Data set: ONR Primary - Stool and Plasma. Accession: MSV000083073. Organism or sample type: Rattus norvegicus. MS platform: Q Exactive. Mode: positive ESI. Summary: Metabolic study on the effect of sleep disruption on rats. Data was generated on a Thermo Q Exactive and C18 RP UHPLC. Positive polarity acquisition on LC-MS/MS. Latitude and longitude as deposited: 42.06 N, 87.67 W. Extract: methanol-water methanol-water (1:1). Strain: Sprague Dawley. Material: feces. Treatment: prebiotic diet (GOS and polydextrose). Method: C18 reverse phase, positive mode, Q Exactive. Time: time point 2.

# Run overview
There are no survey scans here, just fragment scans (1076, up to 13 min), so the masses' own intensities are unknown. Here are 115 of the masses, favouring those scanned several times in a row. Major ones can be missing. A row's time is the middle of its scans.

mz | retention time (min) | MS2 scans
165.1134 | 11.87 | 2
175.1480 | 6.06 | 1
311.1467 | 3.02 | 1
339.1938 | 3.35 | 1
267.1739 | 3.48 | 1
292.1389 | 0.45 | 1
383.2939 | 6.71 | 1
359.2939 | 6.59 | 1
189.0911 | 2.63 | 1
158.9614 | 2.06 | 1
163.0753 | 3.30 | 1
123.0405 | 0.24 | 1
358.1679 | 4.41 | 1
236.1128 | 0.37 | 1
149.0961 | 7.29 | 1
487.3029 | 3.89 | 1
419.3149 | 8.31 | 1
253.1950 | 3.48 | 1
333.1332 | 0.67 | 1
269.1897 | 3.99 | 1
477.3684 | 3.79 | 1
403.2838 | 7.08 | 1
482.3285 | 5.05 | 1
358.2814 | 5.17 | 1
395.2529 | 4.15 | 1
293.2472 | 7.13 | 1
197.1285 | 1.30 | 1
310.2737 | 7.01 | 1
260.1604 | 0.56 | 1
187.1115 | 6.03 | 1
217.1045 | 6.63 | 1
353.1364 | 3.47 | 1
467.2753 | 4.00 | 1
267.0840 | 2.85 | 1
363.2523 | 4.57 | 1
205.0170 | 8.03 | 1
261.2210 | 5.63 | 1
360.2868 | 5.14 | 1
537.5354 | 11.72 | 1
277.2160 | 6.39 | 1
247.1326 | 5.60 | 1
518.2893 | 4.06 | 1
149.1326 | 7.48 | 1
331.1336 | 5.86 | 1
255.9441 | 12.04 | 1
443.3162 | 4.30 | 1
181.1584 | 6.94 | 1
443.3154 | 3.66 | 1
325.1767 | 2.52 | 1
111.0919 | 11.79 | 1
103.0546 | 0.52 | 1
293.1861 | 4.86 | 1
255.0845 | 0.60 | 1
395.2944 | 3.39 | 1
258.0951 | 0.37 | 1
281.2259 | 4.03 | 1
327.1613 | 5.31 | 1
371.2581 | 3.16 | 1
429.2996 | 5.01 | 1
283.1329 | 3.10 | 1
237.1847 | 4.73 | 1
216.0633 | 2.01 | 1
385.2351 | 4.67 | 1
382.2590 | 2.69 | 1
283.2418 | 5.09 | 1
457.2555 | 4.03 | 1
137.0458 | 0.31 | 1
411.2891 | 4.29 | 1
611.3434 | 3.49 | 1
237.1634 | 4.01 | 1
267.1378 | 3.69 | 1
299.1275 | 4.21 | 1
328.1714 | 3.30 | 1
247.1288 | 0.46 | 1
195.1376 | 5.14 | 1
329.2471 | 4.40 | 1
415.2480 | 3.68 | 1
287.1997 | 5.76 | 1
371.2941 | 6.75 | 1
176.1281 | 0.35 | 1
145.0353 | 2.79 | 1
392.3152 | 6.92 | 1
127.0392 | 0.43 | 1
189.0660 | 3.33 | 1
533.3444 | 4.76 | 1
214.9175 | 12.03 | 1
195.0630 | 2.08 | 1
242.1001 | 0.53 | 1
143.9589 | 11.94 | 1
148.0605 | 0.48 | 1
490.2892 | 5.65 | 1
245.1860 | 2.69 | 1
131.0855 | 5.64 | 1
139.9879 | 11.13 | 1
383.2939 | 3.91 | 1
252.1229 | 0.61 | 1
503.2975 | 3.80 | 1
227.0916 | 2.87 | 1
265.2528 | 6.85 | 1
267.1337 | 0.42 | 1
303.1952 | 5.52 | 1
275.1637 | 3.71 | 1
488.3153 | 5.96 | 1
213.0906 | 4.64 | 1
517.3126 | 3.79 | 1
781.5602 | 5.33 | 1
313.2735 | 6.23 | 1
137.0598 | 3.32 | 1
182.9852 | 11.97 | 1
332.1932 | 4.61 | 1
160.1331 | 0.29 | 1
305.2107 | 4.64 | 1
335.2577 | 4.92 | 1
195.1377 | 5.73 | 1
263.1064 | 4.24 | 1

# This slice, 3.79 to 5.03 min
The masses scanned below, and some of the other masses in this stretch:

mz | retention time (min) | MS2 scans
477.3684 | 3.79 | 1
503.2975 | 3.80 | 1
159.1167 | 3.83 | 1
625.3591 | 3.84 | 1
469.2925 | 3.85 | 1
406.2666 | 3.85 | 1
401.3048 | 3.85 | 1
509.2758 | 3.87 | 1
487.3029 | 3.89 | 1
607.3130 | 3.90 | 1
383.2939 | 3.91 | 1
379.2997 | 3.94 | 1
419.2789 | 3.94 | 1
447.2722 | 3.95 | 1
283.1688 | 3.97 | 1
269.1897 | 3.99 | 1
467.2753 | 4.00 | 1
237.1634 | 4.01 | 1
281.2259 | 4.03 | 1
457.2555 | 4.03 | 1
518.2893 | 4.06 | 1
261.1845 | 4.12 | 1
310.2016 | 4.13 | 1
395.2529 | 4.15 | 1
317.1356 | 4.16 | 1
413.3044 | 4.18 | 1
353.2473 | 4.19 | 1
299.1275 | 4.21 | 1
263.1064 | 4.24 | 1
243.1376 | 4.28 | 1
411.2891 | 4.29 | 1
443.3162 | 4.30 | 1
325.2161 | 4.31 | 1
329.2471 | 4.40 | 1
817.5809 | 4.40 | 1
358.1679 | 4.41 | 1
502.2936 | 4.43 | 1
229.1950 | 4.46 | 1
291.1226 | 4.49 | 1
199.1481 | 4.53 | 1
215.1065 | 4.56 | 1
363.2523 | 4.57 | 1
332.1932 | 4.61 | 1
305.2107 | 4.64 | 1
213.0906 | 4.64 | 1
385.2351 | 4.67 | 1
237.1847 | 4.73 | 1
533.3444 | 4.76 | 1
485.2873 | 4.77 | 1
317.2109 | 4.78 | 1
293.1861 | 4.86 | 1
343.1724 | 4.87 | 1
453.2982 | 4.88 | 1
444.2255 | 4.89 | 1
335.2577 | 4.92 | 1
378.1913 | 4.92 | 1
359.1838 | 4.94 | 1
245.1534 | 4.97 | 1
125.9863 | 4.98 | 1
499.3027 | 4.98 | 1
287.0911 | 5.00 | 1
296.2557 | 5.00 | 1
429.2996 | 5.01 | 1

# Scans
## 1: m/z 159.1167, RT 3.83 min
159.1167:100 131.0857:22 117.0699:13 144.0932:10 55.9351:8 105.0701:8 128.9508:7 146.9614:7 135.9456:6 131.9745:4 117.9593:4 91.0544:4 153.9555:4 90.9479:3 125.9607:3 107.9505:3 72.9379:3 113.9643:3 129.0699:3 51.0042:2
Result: Ion formula C12H15+; adduct and structure open. A better scan would help confirm this.
Peaks:
  159.1167 C12H15+ (precursor)
  144.0932 C11H12+•
  131.0857 C10H11+ loss of C2H4
  129.0699 C10H9+ loss of C2H6
  117.0699 C9H9+ loss of C3H6
  105.0701 C8H9+ loss of C4H6
  91.0544 C7H7+ loss of C5H8

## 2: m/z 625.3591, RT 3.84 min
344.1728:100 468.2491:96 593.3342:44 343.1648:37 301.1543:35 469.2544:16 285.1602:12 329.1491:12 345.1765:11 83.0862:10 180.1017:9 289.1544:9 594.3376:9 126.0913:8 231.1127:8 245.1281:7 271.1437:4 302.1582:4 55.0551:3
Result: Ion C34H49N4O7+, likely [M+H]+ of C34H48N4O7; structure open.
Peaks:
  593.3342 C33H45N4O6+ loss of CH4O
  468.2491 C26H34N3O5+
  344.1728 C19H24N2O4+•
  343.1648 C19H23N2O4+
  329.1491 C18H21N2O4+
  301.1543 C17H21N2O3+
  289.1544 C16H21N2O3+
  285.1602 C17H21N2O2+
  271.1437 C16H19N2O2+
  245.1281 C14H17N2O2+
  231.1127 C13H15N2O2+
  180.1017 C10H14NO2+
  126.0913 C7H12NO+
  83.0862 C6H11+

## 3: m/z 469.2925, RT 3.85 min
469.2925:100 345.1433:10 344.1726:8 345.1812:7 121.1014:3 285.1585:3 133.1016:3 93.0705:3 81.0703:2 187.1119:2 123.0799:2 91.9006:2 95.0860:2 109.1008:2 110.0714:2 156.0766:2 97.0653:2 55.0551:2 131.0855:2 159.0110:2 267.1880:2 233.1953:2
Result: Ion formula C27H42NaO5+; adduct and structure open. This ion alone may not settle the call.

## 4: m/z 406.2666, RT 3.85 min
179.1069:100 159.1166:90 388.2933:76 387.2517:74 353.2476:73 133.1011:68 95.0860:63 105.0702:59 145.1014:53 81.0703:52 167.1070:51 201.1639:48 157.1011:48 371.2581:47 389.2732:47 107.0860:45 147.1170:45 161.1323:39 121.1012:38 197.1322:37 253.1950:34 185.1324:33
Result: Small ions: 167.1070 C10H15O2+, 161.1323 C12H17+, 159.1166 C12H15+, 157.1011 C12H13+, 147.1170 C11H15+, 145.1014 C11H13+, 133.1011 C10H13+, 121.1012 C9H13+, 107.0860 C8H11+, 105.0702 C8H9+, 95.0860 C7H11+, 81.0703 C6H9+.

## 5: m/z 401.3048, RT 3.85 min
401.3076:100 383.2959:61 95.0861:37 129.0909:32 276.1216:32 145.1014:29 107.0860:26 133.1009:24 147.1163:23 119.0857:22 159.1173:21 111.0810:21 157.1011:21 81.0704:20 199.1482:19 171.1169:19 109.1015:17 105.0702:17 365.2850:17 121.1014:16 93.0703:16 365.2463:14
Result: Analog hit: Deoxycholic acid | CC(CCC(=O)O)C1CCC2C3CCC4CC(O)CCC4(C)C3CC(O)C12C | [M+H-H2O]+ | delta +26.0157 | +C2H2. Ion formula C26H41O3+. The scaffold is a hypothesis.
Peaks:
  401.3076 C26H41O3+ (precursor)
  383.2959 C26H39O2+ loss of H2O
  365.2850 C26H37O+ loss of 2 H2O
  199.1482 C15H19+
  171.1169 C13H15+
  159.1173 C12H15+
  157.1011 C12H13+
  147.1163 C11H15+
  145.1014 C11H13+
  133.1009 C10H13+
  121.1014 C9H13+
  119.0857 C9H11+
  111.0810 C7H11O+
  109.1015 C8H13+
  107.0860 C8H11+
  105.0702 C8H9+
  95.0861 C7H11+
  93.0703 C7H9+
  81.0704 C6H9+

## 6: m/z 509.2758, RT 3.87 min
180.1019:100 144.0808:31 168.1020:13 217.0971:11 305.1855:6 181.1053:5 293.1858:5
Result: Tentative composition C28H37N4O5+. This ion alone may not settle the call.
Peaks:
  305.1855 C17H25N2O3+
  293.1858 C16H25N2O3+
  217.0971 C12H13N2O2+
  180.1019 C10H14NO2+
  168.1020 C9H14NO2+
  144.0808 C10H10N+

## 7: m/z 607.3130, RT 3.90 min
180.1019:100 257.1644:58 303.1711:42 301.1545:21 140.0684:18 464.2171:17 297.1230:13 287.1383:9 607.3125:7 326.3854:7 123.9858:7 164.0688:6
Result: Tentative composition C33H43N4O7+.
Peaks:
  607.3125 C33H43N4O7+ (precursor)
  464.2171 C26H30N3O5+
  303.1711 C17H23N2O3+
  301.1545 C17H21N2O3+
  297.1230 C17H17N2O3+
  257.1644 C16H21N2O+
  180.1019 C10H14NO2+

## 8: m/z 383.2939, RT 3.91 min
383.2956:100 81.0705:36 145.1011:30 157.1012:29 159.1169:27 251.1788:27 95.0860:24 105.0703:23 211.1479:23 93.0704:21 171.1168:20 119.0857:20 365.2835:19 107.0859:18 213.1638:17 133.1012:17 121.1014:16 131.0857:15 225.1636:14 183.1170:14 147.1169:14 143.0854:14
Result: Ion formula C26H39O2+; adduct and structure open. Likely class: Steroids and steroid derivatives.
Peaks:
  383.2956 C26H39O2+ (precursor)
  365.2835 C26H37O+ loss of H2O
  251.1788 C19H23+
  225.1636 C17H21+
  213.1638 C16H21+
  211.1479 C16H19+
  183.1170 C14H15+
  171.1168 C13H15+
  159.1169 C12H15+
  157.1012 C12H13+
  147.1169 C11H15+
  145.1011 C11H13+
  143.0854 C11H11+
  133.1012 C10H13+
  131.0857 C10H11+
  121.1014 C9H13+
  119.0857 C9H11+
  107.0859 C8H11+
  105.0703 C8H9+
  95.0860 C7H11+
  93.0704 C7H9+
  81.0705 C6H9+

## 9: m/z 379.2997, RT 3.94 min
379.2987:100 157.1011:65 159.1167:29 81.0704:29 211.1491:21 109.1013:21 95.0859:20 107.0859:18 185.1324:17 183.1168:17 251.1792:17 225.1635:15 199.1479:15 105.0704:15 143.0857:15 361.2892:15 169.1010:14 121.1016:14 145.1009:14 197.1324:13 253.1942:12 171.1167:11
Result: Ion formula C27H39O+; adduct and structure open.
Peaks:
  379.2987 C27H39O+ (precursor)
  361.2892 C27H37+ loss of H2O
  251.1792 C19H23+
  225.1635 C17H21+
  211.1491 C16H19+
  199.1479 C15H19+
  197.1324 C15H17+
  185.1324 C14H17+
  183.1168 C14H15+
  171.1167 C13H15+
  169.1010 C13H13+
  159.1167 C12H15+
  157.1011 C12H13+
  145.1009 C11H13+
  143.0857 C11H11+
  121.1016 C9H13+
  109.1013 C8H13+
  107.0859 C8H11+
  105.0704 C8H9+
  95.0859 C7H11+
  81.0704 C6H9+

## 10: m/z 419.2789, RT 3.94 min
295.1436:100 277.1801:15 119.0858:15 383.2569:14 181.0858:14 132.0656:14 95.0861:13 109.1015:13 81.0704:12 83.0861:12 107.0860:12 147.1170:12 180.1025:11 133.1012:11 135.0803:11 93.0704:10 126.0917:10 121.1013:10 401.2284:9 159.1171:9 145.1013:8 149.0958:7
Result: Tentative composition C25H39O5+.
Peaks:
  277.1801 C17H25O3+
  181.0858 C10H13O3+
  159.1171 C12H15+
  149.0958 C10H13O+
  147.1170 C11H15+
  145.1013 C11H13+
  135.0803 C9H11O+
  133.1012 C10H13+
  121.1013 C9H13+
  119.0858 C9H11+
  109.1015 C8H13+
  107.0860 C8H11+
  95.0861 C7H11+
  93.0704 C7H9+
  83.0861 C6H11+
  81.0704 C6H9+

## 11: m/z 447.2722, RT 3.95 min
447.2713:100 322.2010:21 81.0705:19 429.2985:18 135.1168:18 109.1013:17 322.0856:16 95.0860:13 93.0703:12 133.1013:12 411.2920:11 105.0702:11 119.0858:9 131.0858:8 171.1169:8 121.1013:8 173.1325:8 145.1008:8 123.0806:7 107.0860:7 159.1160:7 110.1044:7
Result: Small ions: 173.1325 C13H17+, 171.1169 C13H15+, 135.1168 C10H15+, 133.1013 C10H13+, 131.0858 C10H11+, 123.0806 C8H11O+, 121.1013 C9H13+, 119.0858 C9H11+, 109.1013 C8H13+, 107.0860 C8H11+, 105.0702 C8H9+, 95.0860 C7H11+, 93.0703 C7H9+, 81.0705 C6H9+.

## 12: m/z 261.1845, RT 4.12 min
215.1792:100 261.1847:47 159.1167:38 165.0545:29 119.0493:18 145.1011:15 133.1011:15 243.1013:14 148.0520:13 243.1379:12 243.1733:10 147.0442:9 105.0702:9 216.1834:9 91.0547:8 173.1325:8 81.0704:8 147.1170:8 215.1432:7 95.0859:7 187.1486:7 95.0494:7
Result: Ion formula C17H25O2+; adduct and structure open.
Peaks:
  261.1847 C17H25O2+ (precursor)
  215.1792 C16H23+ loss of CH2O2
  215.1432 C15H19O+ loss of C2H6O
  187.1486 C14H19+ loss of C3H6O2
  173.1325 C13H17+ loss of C4H8O2
  159.1167 C12H15+
  148.0520 C9H8O2+•
  147.1170 C11H15+
  147.0442 C9H7O2+
  145.1011 C11H13+
  133.1011 C10H13+
  119.0493 C8H7O+
  105.0702 C8H9+
  95.0859 C7H11+
  95.0494 C6H7O+
  91.0547 C7H7+
  81.0704 C6H9+

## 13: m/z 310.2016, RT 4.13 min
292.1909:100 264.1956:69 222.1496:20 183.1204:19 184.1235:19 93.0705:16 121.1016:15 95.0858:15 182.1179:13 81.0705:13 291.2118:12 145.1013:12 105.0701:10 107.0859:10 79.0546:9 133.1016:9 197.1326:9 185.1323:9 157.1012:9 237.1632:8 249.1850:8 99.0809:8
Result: Precursor ion composition C17H28NO4+; no structure assigned.
Peaks:
  292.1909 C17H26NO3+ loss of H2O
  264.1956 C16H26NO2+ loss of CH2O2
  249.1850 C16H25O2+ loss of CH3NO2
  222.1496 C13H20NO2+ loss of C4H8O2
  197.1326 C15H17+
  185.1323 C14H17+
  182.1179 C10H16NO2+
  157.1012 C12H13+
  145.1013 C11H13+
  133.1016 C10H13+
  121.1016 C9H13+
  107.0859 C8H11+
  105.0701 C8H9+
  99.0809 C6H11O+
  95.0858 C7H11+
  93.0705 C7H9+
  81.0705 C6H9+
  79.0546 C6H7+

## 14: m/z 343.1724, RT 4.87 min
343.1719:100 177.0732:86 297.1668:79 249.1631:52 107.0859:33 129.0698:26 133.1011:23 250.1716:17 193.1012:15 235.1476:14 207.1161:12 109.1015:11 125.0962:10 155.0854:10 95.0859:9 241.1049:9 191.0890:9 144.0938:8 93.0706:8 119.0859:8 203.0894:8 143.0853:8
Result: Tentative composition C21H27O2S+.
Peaks:
  343.1719 C21H27O2S+ (precursor)
  297.1668 C20H25S+ loss of CH2O2
  250.1716 C19H22+•
  249.1631 C19H21+ loss of C2H6O2S
  241.1049 C16H17S+
  235.1476 C18H19+
  207.1161 C16H15+
  203.0894 C13H15S+
  193.1012 C15H13+
  191.0890 C12H15S+
  177.0732 C11H13S+
  155.0854 C12H11+
  143.0853 C11H11+
  133.1011 C10H13+
  129.0698 C10H9+
  125.0962 C8H13O+
  119.0859 C9H11+
  109.1015 C8H13+
  107.0859 C8H11+
  95.0859 C7H11+
  93.0706 C7H9+

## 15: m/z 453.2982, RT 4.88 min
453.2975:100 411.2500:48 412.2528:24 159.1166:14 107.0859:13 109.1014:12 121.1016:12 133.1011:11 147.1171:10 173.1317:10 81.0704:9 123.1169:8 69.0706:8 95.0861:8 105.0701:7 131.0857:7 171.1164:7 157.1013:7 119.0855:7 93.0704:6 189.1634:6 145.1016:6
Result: Ion C27H42NaO4+, likely [M+Na]+ of C27H42O4; structure open.
Peaks:
  453.2975 C27H42NaO4+ (precursor)
  411.2500 C24H36NaO4+ loss of C3H6
  189.1634 C14H21+
  171.1164 C13H15+
  159.1166 C12H15+
  157.1013 C12H13+
  147.1171 C11H15+
  145.1016 C11H13+
  133.1011 C10H13+
  131.0857 C10H11+
  123.1169 C9H15+
  121.1016 C9H13+
  119.0855 C9H11+
  109.1014 C8H13+
  107.0859 C8H11+
  105.0701 C8H9+
  95.0861 C7H11+
  93.0704 C7H9+
  81.0704 C6H9+
  69.0706 C5H9+
Ranked candidates for C27H42O4 [M+Na]+:
  7% CC(C)OC(=O)CCC(C)C1CCC2C3C(=O)CC4CC(=O)CCC4(C)C3CCC12C
  6% dihydroxy-24-oxocalciol, C=C1C(=CC=C2CCCC3(C)C2CCC3C(C)CCC(=O)C(C)(C)O)CC(O)CC1O
  4% 23S,25-dihydroxy-24-oxocholecalciferol, C=C1CCC(O)CC1=CC=C1CCCC2(C)C1CCC2C(C)CC(O)C(=O)C(C)(C)O
  83% not listed

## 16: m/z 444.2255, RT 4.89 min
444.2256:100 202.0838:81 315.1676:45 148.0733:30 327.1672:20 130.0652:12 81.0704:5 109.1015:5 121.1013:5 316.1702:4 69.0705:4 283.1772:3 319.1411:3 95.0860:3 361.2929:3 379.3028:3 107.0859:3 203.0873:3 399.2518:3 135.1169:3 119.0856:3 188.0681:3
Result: Tentative composition C25H31N3NaO3+. A better scan would help confirm this.
Peaks:
  444.2256 C25H31N3NaO3+ (precursor)
  319.1411 C18H20N2NaO2+
  315.1676 C16H24N2NaO3+
  202.0838 C10H13NNaO2+
  148.0733 C7H11NNaO+
  130.0652 C9H8N+
  121.1013 C9H13+
  109.1015 C8H13+
  95.0860 C7H11+
  81.0704 C6H9+
  69.0705 C5H9+

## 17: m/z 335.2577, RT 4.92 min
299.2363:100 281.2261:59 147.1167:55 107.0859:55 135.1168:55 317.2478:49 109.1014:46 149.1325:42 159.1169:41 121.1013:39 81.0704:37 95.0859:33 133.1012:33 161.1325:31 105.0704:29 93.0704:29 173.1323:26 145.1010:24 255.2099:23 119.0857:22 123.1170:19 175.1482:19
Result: Losses from the precursor: H2O to 317.2478, 2 H2O to 299.2363, 3 H2O to 281.2261. Small ions: 173.1323 C13H17+, 161.1325 C12H17+, 159.1169 C12H15+, 149.1325 C11H17+, 147.1167 C11H15+, 145.1010 C11H13+, 135.1168 C10H15+, 133.1012 C10H13+, 123.1170 C9H15+, 121.1013 C9H13+, 119.0857 C9H11+, 109.1014 C8H13+, 107.0859 C8H11+, 105.0704 C8H9+, 95.0859 C7H11+, 93.0704 C7H9+, 81.0704 C6H9+.

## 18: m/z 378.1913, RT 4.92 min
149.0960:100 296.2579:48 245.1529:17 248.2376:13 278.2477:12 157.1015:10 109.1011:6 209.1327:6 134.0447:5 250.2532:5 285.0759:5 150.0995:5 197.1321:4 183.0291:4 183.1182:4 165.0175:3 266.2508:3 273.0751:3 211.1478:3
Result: [M+NH4]+ of C20H24O6; a weak lead is Triptolide, CC(C)C12OC1C1OC13C1(C)CCC4=C(COC4=O)C1CC1OC13C2O or something close to it. This ion alone may not settle the call.
Peaks:
  209.1327 C16H17+
  197.1321 C15H17+
  183.0291 C8H7O5+
  157.1015 C12H13+
  149.0960 C10H13O+
  109.1011 C8H13+

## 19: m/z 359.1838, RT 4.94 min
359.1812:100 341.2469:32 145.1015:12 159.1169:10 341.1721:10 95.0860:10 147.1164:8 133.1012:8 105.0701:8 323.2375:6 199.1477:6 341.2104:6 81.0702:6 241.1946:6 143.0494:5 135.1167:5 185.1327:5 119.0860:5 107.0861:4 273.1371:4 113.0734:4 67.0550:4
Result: Small ions: 159.1169 C12H15+, 145.1015 C11H13+, 135.1167 C10H15+, 133.1012 C10H13+, 119.0860 C9H11+, 107.0861 C8H11+, 105.0701 C8H9+, 95.0860 C7H11+, 81.0702 C6H9+.

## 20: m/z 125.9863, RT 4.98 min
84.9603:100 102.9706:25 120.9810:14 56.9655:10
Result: Likely calcium adduct ion: CaC3H4NO2+.

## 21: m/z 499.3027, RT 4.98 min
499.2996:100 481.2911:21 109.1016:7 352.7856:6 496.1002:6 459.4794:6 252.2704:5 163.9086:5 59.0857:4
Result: Small ions: 109.1016 C8H13+, 59.0857 C4H11+.

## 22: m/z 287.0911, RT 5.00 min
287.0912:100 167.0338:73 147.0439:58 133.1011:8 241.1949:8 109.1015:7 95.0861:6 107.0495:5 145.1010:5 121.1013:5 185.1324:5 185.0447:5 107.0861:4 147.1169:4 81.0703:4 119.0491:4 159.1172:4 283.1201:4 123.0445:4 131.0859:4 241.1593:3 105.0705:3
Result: [M+H]+ of C16H14O5; a weak lead is Sakuranetin, COc1cc(O)c2c(c1)OC(c1ccc(O)cc1)CC2=O or something close to it.
Peaks:
  287.0912 C16H15O5+ (precursor)
  185.0447 C8H9O5+
  167.0338 C8H7O4+
  147.0439 C9H7O2+
  131.0859 C10H11+
  123.0445 C7H7O2+
  119.0491 C8H7O+
  107.0861 C8H11+
  107.0495 C7H7O+
  105.0705 C8H9+
  81.0703 C6H9+
Ranked candidates for C16H14O5 [M+H]+:
  11% Helichrysetin, COc1cc(O)cc(O)c1C(=O)C=Cc1ccc(O)cc1
  11% Sakuranetin, COc1cc(O)c2c(c1)OC(c1ccc(O)cc1)CC2=O
  3% COc1cc(O)cc2c1C(=O)CC(c1ccc(O)cc1)O2
  75% not listed

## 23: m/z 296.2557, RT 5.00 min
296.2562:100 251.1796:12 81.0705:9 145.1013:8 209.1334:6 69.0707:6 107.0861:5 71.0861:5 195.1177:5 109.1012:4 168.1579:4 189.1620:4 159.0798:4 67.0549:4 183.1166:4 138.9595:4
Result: Ion formula C16H35NNaO2+; adduct and structure open. This ion alone may not settle the call.

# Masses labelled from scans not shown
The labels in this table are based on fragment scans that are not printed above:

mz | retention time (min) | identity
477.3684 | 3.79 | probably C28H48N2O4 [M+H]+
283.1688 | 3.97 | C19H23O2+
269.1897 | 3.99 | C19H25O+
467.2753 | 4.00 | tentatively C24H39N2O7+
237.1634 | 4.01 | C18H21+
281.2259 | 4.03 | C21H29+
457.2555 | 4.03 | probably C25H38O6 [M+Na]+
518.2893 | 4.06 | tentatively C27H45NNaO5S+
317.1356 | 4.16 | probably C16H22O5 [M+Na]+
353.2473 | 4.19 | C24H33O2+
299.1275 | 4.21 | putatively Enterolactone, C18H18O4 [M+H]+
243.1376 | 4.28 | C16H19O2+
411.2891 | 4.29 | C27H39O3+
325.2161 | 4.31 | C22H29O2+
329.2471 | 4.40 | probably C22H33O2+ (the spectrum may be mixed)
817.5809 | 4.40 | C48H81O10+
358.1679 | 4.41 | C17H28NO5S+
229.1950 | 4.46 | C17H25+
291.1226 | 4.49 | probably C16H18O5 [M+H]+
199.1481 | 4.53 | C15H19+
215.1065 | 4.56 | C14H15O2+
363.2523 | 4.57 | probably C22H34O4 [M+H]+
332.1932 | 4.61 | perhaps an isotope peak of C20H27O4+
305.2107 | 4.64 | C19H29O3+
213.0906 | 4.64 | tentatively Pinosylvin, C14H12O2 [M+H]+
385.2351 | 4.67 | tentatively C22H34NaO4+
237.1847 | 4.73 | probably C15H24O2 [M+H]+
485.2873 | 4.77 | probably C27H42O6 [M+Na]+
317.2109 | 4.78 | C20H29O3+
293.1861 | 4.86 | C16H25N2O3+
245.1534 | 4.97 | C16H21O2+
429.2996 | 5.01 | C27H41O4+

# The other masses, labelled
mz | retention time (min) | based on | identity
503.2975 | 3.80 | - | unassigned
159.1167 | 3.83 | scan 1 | probably C12H15+
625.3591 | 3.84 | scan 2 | probably C34H48N4O7 [M+H]+
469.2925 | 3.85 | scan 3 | probably C27H42NaO5+
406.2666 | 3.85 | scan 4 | unassigned
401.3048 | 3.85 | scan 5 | C26H41O3+
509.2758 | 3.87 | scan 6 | tentatively C28H37N4O5+
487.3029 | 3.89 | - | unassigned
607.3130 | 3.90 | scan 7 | tentatively C33H43N4O7+
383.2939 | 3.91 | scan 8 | C26H39O2+
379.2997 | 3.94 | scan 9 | C27H39O+
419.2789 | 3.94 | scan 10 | tentatively C25H39O5+
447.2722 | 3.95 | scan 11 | unassigned
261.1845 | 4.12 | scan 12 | C17H25O2+
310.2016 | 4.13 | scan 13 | C17H28NO4+
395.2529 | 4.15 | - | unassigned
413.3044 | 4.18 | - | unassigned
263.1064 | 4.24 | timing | probably [M+H-2H2O]+ of the molecule that gives 299.1275 (putatively Enterolactone)
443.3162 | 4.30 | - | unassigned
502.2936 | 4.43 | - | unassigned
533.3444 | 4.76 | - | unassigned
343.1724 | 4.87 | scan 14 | tentatively C21H27O2S+
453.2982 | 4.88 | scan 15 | probably C27H42O4 [M+Na]+
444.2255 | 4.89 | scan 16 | tentatively C25H31N3NaO3+
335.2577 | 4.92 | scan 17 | unassigned
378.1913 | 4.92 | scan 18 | tentatively Triptolide or an isomer, C20H24O6 [M+NH4]+
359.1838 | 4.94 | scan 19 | unassigned
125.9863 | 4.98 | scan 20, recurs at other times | probably a calcium adduct ion (perhaps background, or a peak's tail)
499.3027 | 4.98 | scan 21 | unassigned
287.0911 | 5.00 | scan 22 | tentatively Sakuranetin or an isomer, C16H14O5 [M+H]+
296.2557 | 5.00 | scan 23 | probably C16H35NNaO2+

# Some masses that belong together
- At 4.21 min, 2 masses probably come from one molecule, putatively Enterolactone (C18H18O4): 299.1275 [M+H]+ and 263.1064 [M+H-2H2O]+.